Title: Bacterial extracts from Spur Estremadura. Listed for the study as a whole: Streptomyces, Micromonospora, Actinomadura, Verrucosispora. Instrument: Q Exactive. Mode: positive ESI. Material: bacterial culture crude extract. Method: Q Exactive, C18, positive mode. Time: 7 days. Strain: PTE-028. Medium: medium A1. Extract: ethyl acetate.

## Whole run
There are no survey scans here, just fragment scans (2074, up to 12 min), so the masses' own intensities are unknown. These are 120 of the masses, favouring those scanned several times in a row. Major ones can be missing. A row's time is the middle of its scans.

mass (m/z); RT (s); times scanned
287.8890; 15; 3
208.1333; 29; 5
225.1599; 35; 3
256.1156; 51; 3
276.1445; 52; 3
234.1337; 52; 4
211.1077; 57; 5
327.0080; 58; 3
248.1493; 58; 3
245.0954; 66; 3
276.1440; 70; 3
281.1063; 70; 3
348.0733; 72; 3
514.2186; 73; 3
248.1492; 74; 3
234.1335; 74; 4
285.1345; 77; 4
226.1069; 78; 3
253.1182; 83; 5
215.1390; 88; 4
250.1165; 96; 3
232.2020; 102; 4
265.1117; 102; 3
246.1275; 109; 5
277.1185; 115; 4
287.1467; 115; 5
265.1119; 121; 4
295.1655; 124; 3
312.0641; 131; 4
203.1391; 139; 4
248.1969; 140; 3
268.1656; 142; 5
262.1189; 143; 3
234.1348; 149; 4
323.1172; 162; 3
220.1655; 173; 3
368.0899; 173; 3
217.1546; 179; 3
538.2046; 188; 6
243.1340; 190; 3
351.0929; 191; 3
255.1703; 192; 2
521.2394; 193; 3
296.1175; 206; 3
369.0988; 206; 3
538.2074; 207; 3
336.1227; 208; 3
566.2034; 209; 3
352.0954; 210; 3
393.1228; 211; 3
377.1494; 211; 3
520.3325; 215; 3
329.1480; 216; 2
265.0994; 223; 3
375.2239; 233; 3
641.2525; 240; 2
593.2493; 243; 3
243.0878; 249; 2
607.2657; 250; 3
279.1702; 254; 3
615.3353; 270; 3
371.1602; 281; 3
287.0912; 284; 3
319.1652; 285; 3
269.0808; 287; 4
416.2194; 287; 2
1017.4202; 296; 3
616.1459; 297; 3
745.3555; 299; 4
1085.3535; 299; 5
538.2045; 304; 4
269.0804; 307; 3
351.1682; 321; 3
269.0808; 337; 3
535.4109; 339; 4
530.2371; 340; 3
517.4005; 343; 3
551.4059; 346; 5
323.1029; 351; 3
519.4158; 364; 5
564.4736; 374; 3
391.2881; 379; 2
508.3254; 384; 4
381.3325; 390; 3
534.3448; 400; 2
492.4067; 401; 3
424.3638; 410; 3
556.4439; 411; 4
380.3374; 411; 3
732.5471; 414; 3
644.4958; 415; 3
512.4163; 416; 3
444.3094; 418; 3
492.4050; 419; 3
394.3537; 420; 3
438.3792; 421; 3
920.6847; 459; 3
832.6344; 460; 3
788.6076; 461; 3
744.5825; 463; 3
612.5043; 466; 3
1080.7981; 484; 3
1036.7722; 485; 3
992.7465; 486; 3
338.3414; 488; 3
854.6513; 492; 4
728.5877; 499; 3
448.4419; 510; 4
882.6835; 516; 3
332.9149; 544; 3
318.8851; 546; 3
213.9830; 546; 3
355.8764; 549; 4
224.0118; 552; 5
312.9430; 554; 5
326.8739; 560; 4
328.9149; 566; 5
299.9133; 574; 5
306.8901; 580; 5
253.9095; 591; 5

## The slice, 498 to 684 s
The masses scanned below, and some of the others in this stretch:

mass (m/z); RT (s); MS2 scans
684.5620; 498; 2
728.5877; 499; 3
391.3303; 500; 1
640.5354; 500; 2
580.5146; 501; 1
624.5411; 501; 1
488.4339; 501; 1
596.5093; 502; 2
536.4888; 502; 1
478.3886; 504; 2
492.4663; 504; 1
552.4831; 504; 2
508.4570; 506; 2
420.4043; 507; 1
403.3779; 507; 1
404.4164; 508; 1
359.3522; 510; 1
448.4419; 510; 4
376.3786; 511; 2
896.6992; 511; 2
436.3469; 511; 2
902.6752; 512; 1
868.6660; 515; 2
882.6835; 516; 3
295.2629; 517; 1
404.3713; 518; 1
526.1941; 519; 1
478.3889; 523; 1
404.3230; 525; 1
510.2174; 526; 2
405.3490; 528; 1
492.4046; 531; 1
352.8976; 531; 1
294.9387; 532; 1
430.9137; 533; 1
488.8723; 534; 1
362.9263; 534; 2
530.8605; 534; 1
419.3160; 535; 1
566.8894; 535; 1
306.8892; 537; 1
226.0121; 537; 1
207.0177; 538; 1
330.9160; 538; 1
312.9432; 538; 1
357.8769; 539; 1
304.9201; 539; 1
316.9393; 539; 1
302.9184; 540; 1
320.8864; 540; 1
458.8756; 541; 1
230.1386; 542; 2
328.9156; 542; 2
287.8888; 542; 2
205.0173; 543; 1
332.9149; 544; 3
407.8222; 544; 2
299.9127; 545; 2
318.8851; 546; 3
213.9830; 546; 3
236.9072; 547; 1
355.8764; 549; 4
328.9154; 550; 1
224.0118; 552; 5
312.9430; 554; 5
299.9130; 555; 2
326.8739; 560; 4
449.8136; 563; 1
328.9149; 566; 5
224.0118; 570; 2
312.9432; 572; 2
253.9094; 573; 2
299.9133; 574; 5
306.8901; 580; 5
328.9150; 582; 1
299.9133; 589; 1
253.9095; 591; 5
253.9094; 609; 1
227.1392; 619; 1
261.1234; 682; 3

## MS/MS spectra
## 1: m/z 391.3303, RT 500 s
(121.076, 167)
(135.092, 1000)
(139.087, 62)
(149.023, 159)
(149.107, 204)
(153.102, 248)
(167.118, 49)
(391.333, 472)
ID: Best ion formula, uncertain: C24H43N2O2+. (p = 0.59).
Fragment ions:
  121.076 C7H9N2+
  135.092 C8H11N2+
  139.087 C7H11N2O+
  149.107 C9H13N2+
  153.102 C8H13N2O+
  167.118 C9H15N2O+
  391.333 C24H43N2O2+ (precursor)

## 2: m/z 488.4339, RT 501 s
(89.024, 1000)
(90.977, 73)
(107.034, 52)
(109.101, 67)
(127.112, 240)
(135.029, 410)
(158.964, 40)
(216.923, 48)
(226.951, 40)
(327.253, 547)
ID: Best ion formula, uncertain: C28H58NO5+. A better scan would help confirm this. (p = 0.55).
Fragment ions:
  89.024 C3H5O3+
  107.034 C3H7O4+
  109.101 C8H13+
  127.112 C8H15O+
  135.029 C4H7O5+

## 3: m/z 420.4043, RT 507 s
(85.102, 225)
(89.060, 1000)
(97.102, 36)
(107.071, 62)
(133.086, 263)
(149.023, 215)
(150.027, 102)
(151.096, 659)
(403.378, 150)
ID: [M+NH4]+ of C24H50O4; a weak lead is 2-[2-(2-octadecoxyethoxy)ethoxy]ethanol, CCCCCCCCCCCCCCCCCCOCCOCCOCCO or something close to it. (p = 0.64). Class: Organooxygen compounds.
Fragment ions:
  85.102 C6H13+
  107.071 C4H11O3+
  151.096 C6H15O4+
  403.378 C24H51O4+

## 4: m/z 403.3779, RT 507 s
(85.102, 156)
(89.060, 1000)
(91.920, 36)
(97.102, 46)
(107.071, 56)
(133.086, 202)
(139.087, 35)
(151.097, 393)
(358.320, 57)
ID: Comes out with scan 3, and the two masses fit one molecule, C24H50O4, as [M+NH4]+ there and [M+H]+ here. The ion is then C24H51O4+.
Fragment ions:
  85.102 C6H13+
  97.102 C7H13+
  107.071 C4H11O3+
  151.097 C6H15O4+

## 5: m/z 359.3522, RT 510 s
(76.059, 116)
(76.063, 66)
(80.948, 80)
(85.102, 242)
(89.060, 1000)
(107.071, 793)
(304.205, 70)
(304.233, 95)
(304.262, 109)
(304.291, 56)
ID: C22H47O3+; most likely C22H46O3 as [M+H]+. No structure assigned. (p = 0.95).
Possible structures for C22H46O3 [M+H]+ (probability):
  2-(2-octadecoxyethoxy)ethanol, CCCCCCCCCCCCCCCCCCOCCOCCO (0.18)
  2-[2-(16-methylheptadecoxy)ethoxy]ethanol, CC(C)CCCCCCCCCCCCCCCOCCOCCO (0.04)
  not listed (0.78)
Fragment ions:
  85.102 C6H13+
  107.071 C4H11O3+

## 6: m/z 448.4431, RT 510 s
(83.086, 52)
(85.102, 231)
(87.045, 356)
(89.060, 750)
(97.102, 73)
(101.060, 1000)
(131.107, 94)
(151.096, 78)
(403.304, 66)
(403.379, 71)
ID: Small ions: 131.107 C7H15O2+, 101.060 C5H9O2+, 97.102 C7H13+, 89.060 C4H9O2+, 87.045 C4H7O2+, 85.102 C6H13+, 83.086 C6H11+.

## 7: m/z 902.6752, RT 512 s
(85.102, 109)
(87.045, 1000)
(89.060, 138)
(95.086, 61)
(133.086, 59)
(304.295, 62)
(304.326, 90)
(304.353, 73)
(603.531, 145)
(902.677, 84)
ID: Small ions: 95.086 C7H11+, 89.060 C4H9O2+, 87.045 C4H7O2+, 85.102 C6H13+.

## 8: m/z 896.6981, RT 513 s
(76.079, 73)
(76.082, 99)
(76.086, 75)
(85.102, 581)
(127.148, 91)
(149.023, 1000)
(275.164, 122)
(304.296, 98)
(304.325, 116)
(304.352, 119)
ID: Small ions: 127.148 C9H19+, 85.102 C6H13+.

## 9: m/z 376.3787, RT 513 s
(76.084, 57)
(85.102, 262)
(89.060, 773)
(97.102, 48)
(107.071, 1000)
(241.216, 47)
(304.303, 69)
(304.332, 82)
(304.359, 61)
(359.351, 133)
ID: Appears at about the same time as scan 5, and together they fit one molecule, C22H46O3, as [M+H]+ there and [M+NH4]+ here. [M+NH4]+ of C22H46O3; a weak lead is 2-(2-octadecoxyethoxy)ethanol, CCCCCCCCCCCCCCCCCCOCCOCCO or something close to it. (p = 0.50).
Possible structures for C22H46O3 [M+NH4]+ (probability):
  2-(2-octadecoxyethoxy)ethanol, CCCCCCCCCCCCCCCCCCOCCOCCO (0.42)
  2-[2-(16-methylheptadecoxy)ethoxy]ethanol, CC(C)CCCCCCCCCCCCCCCOCCOCCO (0.16)
  not listed (0.42)
Fragment ions:
  85.102 C6H13+
  97.102 C7H13+
  107.071 C4H11O3+
  359.351 C22H47O3+

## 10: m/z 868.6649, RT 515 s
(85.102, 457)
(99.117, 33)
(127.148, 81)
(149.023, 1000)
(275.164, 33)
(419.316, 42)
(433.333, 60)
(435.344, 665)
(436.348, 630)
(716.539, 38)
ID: Small ions: 127.148 C9H19+, 85.102 C6H13+.

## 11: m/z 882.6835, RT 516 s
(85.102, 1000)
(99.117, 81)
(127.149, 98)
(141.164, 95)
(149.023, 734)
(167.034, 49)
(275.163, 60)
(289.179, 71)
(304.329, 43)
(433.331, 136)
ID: C54H92NO8+; most likely C27H44O4 as [2M+NH4]+. No structure assigned. This ion alone may not settle the call. (p = 0.77).
Fragment ions:
  85.102 C6H13+
  99.117 C7H15+
  127.149 C9H19+
  141.164 C10H21+
  149.023 C8H5O3+
  167.034 C8H7O4+
  275.163 C17H23O3+
  289.179 C18H25O3+
  433.331 C27H45O4+

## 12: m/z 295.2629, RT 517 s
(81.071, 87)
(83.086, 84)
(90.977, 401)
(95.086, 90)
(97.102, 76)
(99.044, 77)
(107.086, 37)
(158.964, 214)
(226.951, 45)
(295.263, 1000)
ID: Small ions: 107.086 C8H11+, 99.044 C5H7O2+, 97.102 C7H13+, 95.086 C7H11+, 83.086 C6H11+, 81.071 C6H9+.

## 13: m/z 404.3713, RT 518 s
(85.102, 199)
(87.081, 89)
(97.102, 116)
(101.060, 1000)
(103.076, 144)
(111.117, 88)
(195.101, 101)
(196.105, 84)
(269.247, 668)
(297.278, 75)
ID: Ranked ion formulas (unconfirmed): C23H50NO4+, score 0.09. Small ions: 111.117 C8H15+, 103.076 C5H11O2+, 101.060 C5H9O2+, 97.102 C7H13+, 87.081 C5H11O+, 85.102 C6H13+.

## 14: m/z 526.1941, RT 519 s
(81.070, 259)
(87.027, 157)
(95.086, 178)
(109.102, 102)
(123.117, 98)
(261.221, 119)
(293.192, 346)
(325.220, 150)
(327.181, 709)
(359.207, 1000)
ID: Small ions: 123.117 C9H15+, 109.102 C8H13+, 95.086 C7H11+, 81.070 C6H9+.

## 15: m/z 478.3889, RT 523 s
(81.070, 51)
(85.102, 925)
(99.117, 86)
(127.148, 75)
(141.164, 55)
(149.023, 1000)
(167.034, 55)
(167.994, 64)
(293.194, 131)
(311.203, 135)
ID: C29H52NO4+; most likely C29H48O4 as [M+NH4]+. No structure assigned. (p = 0.71). Class: Benzene and substituted derivatives.
Fragment ions:
  81.070 C6H9+
  85.102 C6H13+
  99.117 C7H15+
  127.148 C9H19+
  141.164 C10H21+
  149.023 C8H5O3+
  167.034 C8H7O4+

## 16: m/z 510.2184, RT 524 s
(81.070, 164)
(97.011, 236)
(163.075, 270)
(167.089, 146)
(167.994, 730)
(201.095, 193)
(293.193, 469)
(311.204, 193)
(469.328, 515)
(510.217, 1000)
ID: Small ions: 81.070 C6H9+.

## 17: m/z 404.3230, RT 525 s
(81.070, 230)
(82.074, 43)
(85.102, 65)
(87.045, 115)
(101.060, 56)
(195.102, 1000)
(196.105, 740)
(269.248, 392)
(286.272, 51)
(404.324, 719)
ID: Small ions: 101.060 C5H9O2+, 87.045 C4H7O2+, 85.102 C6H13+, 81.070 C6H9+.

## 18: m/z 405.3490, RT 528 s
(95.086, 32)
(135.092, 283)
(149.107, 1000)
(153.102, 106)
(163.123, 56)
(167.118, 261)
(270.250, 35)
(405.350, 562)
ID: C25H45N2O2+; most likely C25H44N2O2 as [M+H]+. No structure assigned. (p = 0.70).
Possible structures for C25H44N2O2 [M+H]+ (probability):
  CCCCCCCCCCCCCCCCC(=O)OCc1nc(C)c(C)nc1C (in silico) (0.16)
  not listed (0.84)
Fragment ions:
  135.092 C8H11N2+
  149.107 C9H13N2+
  153.102 C8H13N2O+
  163.123 C10H15N2+
  167.118 C9H15N2O+
  405.350 C25H45N2O2+ (precursor)

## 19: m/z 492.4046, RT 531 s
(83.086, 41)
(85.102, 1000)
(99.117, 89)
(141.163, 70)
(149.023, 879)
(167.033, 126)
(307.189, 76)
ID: C30H54NO4+; most likely C30H50O4 as [M+NH4]+. No structure assigned. (p = 0.94). Class: Benzene and substituted derivatives.
Possible structures for C30H50O4 [M+NH4]+ (probability):
  Diundecyl phthalate, CCCCCCCCCCCOC(=O)c1ccccc1C(=O)OCCCCCCCCCCC (0.04)
  bis(9-methyldecyl) benzene-1,4-dicarboxylate, CC(C)CCCCCCCCOC(=O)c1ccc(C(=O)OCCCCCCCCC(C)C)cc1 (0.03)
  CCCCCCCCCCCCOC(=O)c1ccc(C(=O)OCCCCCCCCCC)cc1 (in silico) (0.03)
  not listed (0.90)
Fragment ions:
  83.086 C6H11+
  85.102 C6H13+
  99.117 C7H15+
  141.163 C10H21+
  149.023 C8H5O3+
  167.033 C8H7O4+
  307.189 C18H27O4+

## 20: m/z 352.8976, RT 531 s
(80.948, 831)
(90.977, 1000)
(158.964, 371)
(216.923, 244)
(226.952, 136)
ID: Reads as inorganic or metal-containing ion. (p = 0.80)

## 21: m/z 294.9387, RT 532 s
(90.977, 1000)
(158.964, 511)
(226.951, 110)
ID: Reads as salt cluster ion. (p = 0.80)

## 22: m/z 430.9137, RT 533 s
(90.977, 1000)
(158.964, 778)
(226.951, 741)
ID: Reads as salt cluster ion. (p = 0.84)

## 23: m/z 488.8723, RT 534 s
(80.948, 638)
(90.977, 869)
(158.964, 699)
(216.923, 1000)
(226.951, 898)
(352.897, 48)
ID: Reads as inorganic or metal-containing ion. (p = 0.80)

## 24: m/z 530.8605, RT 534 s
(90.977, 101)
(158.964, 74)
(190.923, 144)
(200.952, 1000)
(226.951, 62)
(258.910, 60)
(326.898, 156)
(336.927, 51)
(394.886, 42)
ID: Reads as inorganic or metal-containing ion. (p = 0.80)

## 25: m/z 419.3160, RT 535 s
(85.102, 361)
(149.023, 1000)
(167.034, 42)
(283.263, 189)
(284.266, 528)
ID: C26H43O4+; most likely C26H42O4 as [M+H]+. No structure assigned. (p = 0.95). Class: Benzene and substituted derivatives.
Fragment ions:
  85.102 C6H13+
  149.023 C8H5O3+
  167.034 C8H7O4+
  283.263 C18H35O2+

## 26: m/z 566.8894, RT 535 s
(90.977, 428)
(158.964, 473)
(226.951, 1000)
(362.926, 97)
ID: Reads as salt cluster ion. (p = 0.80)

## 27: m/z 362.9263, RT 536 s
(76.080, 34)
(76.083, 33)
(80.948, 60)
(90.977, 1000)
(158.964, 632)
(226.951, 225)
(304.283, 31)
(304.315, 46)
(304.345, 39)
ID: Reads as salt cluster ion. (p = 0.94)

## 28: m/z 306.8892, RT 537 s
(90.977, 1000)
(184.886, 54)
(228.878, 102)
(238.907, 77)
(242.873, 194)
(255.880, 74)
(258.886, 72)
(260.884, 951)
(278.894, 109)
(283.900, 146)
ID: Reads as inorganic or metal-containing ion. (p = 0.80)

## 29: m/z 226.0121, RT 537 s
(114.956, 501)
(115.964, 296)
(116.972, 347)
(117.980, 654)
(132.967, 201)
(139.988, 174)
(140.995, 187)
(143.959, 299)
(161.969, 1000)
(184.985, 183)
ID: Reads as inorganic or metal-containing ion. (p = 0.80)

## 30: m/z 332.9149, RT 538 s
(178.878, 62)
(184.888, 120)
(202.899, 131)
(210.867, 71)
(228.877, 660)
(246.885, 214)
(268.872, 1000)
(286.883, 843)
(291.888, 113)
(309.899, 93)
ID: Reads as inorganic or metal-containing ion. (p = 0.80)

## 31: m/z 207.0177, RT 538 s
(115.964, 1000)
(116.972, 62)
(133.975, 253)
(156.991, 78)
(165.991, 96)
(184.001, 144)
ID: Reads as inorganic or metal-containing ion. A better scan would help confirm this. (p = 0.78)

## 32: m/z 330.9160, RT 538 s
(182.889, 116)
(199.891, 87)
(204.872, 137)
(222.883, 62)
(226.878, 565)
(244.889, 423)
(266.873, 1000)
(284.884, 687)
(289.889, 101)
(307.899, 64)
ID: Reads as inorganic or metal-containing ion. (p = 0.80)

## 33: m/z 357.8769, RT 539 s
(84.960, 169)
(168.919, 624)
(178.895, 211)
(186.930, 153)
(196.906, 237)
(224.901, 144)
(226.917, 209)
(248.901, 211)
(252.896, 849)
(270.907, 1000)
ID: Reads as inorganic or metal-containing ion. (p = 0.80)

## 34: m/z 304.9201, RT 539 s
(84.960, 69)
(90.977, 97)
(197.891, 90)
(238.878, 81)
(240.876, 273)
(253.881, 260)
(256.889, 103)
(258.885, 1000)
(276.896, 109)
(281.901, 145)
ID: Reads as inorganic or metal-containing ion. (p = 0.80)

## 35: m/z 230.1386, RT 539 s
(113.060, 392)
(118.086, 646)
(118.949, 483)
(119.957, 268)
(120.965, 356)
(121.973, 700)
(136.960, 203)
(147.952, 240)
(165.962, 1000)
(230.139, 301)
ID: Best ion formula, uncertain: C11H20NO4+. The call may need more than this one scan. Much of the strong signal is not assigned to this ion.

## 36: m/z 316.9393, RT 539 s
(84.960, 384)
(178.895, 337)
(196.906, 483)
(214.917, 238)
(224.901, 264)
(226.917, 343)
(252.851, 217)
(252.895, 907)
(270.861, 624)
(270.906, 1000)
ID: Reads as inorganic or metal-containing ion. (p = 0.80)

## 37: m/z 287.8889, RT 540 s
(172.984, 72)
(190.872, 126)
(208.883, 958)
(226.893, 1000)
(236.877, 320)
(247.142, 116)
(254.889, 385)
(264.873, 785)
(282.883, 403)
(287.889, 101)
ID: Reads as inorganic or metal-containing ion. (p = 0.80)

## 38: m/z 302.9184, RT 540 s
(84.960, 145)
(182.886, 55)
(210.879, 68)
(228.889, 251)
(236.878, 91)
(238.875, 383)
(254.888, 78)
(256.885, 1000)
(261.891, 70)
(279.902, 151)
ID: Reads as inorganic or metal-containing ion. (p = 0.80)

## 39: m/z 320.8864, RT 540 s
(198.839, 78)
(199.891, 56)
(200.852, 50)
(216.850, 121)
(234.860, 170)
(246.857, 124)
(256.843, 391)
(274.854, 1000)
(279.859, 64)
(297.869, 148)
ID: Reads as inorganic or metal-containing ion. (p = 0.80)

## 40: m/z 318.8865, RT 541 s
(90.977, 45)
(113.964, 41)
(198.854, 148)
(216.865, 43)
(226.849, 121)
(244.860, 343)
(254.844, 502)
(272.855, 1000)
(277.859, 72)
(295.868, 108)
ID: Reads as inorganic or metal-containing ion. (p = 0.80)

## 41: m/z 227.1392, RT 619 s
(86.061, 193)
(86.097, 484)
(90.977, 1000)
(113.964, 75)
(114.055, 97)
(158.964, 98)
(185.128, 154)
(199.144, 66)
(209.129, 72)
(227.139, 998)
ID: C11H19N2O3+; most likely C11H18N2O3 as [M+H]+. No structure assigned.

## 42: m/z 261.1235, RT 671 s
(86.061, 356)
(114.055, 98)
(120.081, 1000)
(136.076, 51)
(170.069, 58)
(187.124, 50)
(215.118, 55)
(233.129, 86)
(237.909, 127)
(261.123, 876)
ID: Level 3: C14H16N2O3 | [M+H]+ | cyclo(-L-Phe-D-6-Hyp) or isomer | O=C1C(Cc2ccccc2)NC(=O)C2(O)CCCN12 Could also be cyclo(Phe-4-Hyp) (O=C1NC(Cc2ccccc2)C(=O)N2CC(O)CC12). Belongs to Organic acids and derivatives > Carboxylic acids and derivatives.
Fragment ions:
  86.061 C4H8NO+
  114.055 C5H8NO2+
  120.081 C8H10N+
  187.124 C12H15N2+
  215.118 C13H15N2O+
  261.123 C14H17N2O3+ (precursor)

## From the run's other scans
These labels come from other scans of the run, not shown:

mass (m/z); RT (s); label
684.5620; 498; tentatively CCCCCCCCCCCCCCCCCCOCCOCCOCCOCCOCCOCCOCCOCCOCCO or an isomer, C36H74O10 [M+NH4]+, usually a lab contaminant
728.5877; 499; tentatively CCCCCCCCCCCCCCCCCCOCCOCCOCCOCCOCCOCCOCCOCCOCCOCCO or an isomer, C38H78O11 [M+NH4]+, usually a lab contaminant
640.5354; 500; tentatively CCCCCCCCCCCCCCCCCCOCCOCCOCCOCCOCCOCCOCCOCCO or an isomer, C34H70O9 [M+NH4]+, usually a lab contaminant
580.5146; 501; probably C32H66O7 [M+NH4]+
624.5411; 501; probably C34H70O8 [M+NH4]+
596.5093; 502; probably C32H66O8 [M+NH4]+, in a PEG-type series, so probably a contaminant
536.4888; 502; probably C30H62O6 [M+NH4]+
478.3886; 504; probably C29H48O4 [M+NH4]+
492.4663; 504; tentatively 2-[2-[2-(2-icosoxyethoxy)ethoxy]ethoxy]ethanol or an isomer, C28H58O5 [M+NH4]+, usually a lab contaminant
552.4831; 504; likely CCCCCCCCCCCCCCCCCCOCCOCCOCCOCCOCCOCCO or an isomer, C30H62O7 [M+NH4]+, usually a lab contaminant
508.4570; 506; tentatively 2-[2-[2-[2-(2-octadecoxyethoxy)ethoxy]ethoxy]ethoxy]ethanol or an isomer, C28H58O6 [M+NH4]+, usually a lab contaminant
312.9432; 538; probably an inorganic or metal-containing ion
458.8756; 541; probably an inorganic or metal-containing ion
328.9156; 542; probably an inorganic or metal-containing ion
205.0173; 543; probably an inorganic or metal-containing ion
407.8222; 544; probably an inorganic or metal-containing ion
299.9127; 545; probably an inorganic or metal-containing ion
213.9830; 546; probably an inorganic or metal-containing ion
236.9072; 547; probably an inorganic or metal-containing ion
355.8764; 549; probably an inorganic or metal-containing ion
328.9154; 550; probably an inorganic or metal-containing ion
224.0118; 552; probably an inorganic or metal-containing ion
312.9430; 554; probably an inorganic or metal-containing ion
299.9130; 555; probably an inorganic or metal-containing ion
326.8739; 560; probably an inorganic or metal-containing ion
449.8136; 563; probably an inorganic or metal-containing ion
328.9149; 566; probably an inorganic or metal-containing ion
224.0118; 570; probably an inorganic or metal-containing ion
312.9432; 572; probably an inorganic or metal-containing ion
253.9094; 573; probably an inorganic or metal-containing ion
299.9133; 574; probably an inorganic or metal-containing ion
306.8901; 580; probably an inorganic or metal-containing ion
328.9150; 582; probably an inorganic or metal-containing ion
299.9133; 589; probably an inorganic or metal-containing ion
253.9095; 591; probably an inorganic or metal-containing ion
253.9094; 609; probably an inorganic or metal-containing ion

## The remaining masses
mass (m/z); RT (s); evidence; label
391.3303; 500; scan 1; tentatively C24H43N2O2+
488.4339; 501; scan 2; tentatively C28H58NO5+
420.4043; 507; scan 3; tentatively 2-[2-(2-octadecoxyethoxy)ethoxy]ethanol or an isomer, C24H50O4 [M+NH4]+, usually a lab contaminant
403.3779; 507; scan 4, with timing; probably [M+H]+ of the molecule that gives 420.4043 (tentatively 2-[2-(2-octadecoxyethoxy)ethoxy]ethanol or an isomer), usually a lab contaminant
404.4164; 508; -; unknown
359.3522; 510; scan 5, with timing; probably [M+H]+ of the molecule that gives 376.3786 (tentatively 2-(2-octadecoxyethoxy)ethanol or an isomer), usually a lab contaminant
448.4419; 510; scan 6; unknown
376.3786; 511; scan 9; tentatively 2-(2-octadecoxyethoxy)ethanol or an isomer, C22H46O3 [M+NH4]+, usually a lab contaminant
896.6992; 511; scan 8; unknown
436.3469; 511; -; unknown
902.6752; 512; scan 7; unknown
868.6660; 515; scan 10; unknown
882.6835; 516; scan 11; probably C27H44O4 [2M+NH4]+
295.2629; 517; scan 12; unknown
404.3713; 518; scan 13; unknown
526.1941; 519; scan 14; unknown
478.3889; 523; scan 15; probably C29H48O4 [M+NH4]+
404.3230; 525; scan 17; unknown
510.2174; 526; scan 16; unknown
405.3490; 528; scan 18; probably C25H44N2O2 [M+H]+
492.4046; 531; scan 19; probably C30H50O4 [M+NH4]+
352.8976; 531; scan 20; probably an inorganic or metal-containing ion
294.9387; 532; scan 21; probably a salt cluster ion
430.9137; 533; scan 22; probably a salt cluster ion
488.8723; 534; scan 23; probably an inorganic or metal-containing ion
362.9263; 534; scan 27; probably a salt cluster ion
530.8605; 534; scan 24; probably an inorganic or metal-containing ion
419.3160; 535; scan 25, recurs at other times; probably C26H42O4 [M+H]+ (perhaps background, or a peak's tail)
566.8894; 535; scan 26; probably a salt cluster ion
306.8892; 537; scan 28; probably an inorganic or metal-containing ion
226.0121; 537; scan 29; probably an inorganic or metal-containing ion
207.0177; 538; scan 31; probably an inorganic or metal-containing ion
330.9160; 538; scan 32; probably an inorganic or metal-containing ion
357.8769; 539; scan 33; probably an inorganic or metal-containing ion
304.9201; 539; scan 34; probably an inorganic or metal-containing ion
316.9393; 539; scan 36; probably an inorganic or metal-containing ion
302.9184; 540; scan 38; probably an inorganic or metal-containing ion
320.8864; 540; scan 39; probably an inorganic or metal-containing ion
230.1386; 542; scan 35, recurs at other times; tentatively C11H20NO4+ (the spectrum may be mixed) (perhaps background, or a peak's tail)
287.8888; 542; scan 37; probably an inorganic or metal-containing ion
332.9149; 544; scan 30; probably an inorganic or metal-containing ion
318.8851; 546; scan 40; probably an inorganic or metal-containing ion
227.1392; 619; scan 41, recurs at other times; probably C11H18N2O3 [M+H]+ (perhaps background, or a peak's tail)
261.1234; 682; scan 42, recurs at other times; tentatively cyclo(-L-Phe-D-6-Hyp) or an isomer, C14H16N2O3 [M+H]+ (perhaps background, or a peak's tail)

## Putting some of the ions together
- At 507 s, 2 masses probably come from one molecule, tentatively 2-[2-(2-octadecoxyethoxy)ethoxy]ethanol or an isomer (C24H50O4), usually a lab contaminant: 420.4043 [M+NH4]+ and 403.3779 [M+H]+.
- At 511 s, 2 masses probably come from one molecule, tentatively 2-(2-octadecoxyethoxy)ethanol or an isomer (C22H46O3), usually a lab contaminant: 376.3786 [M+NH4]+ and 359.3522 [M+H]+.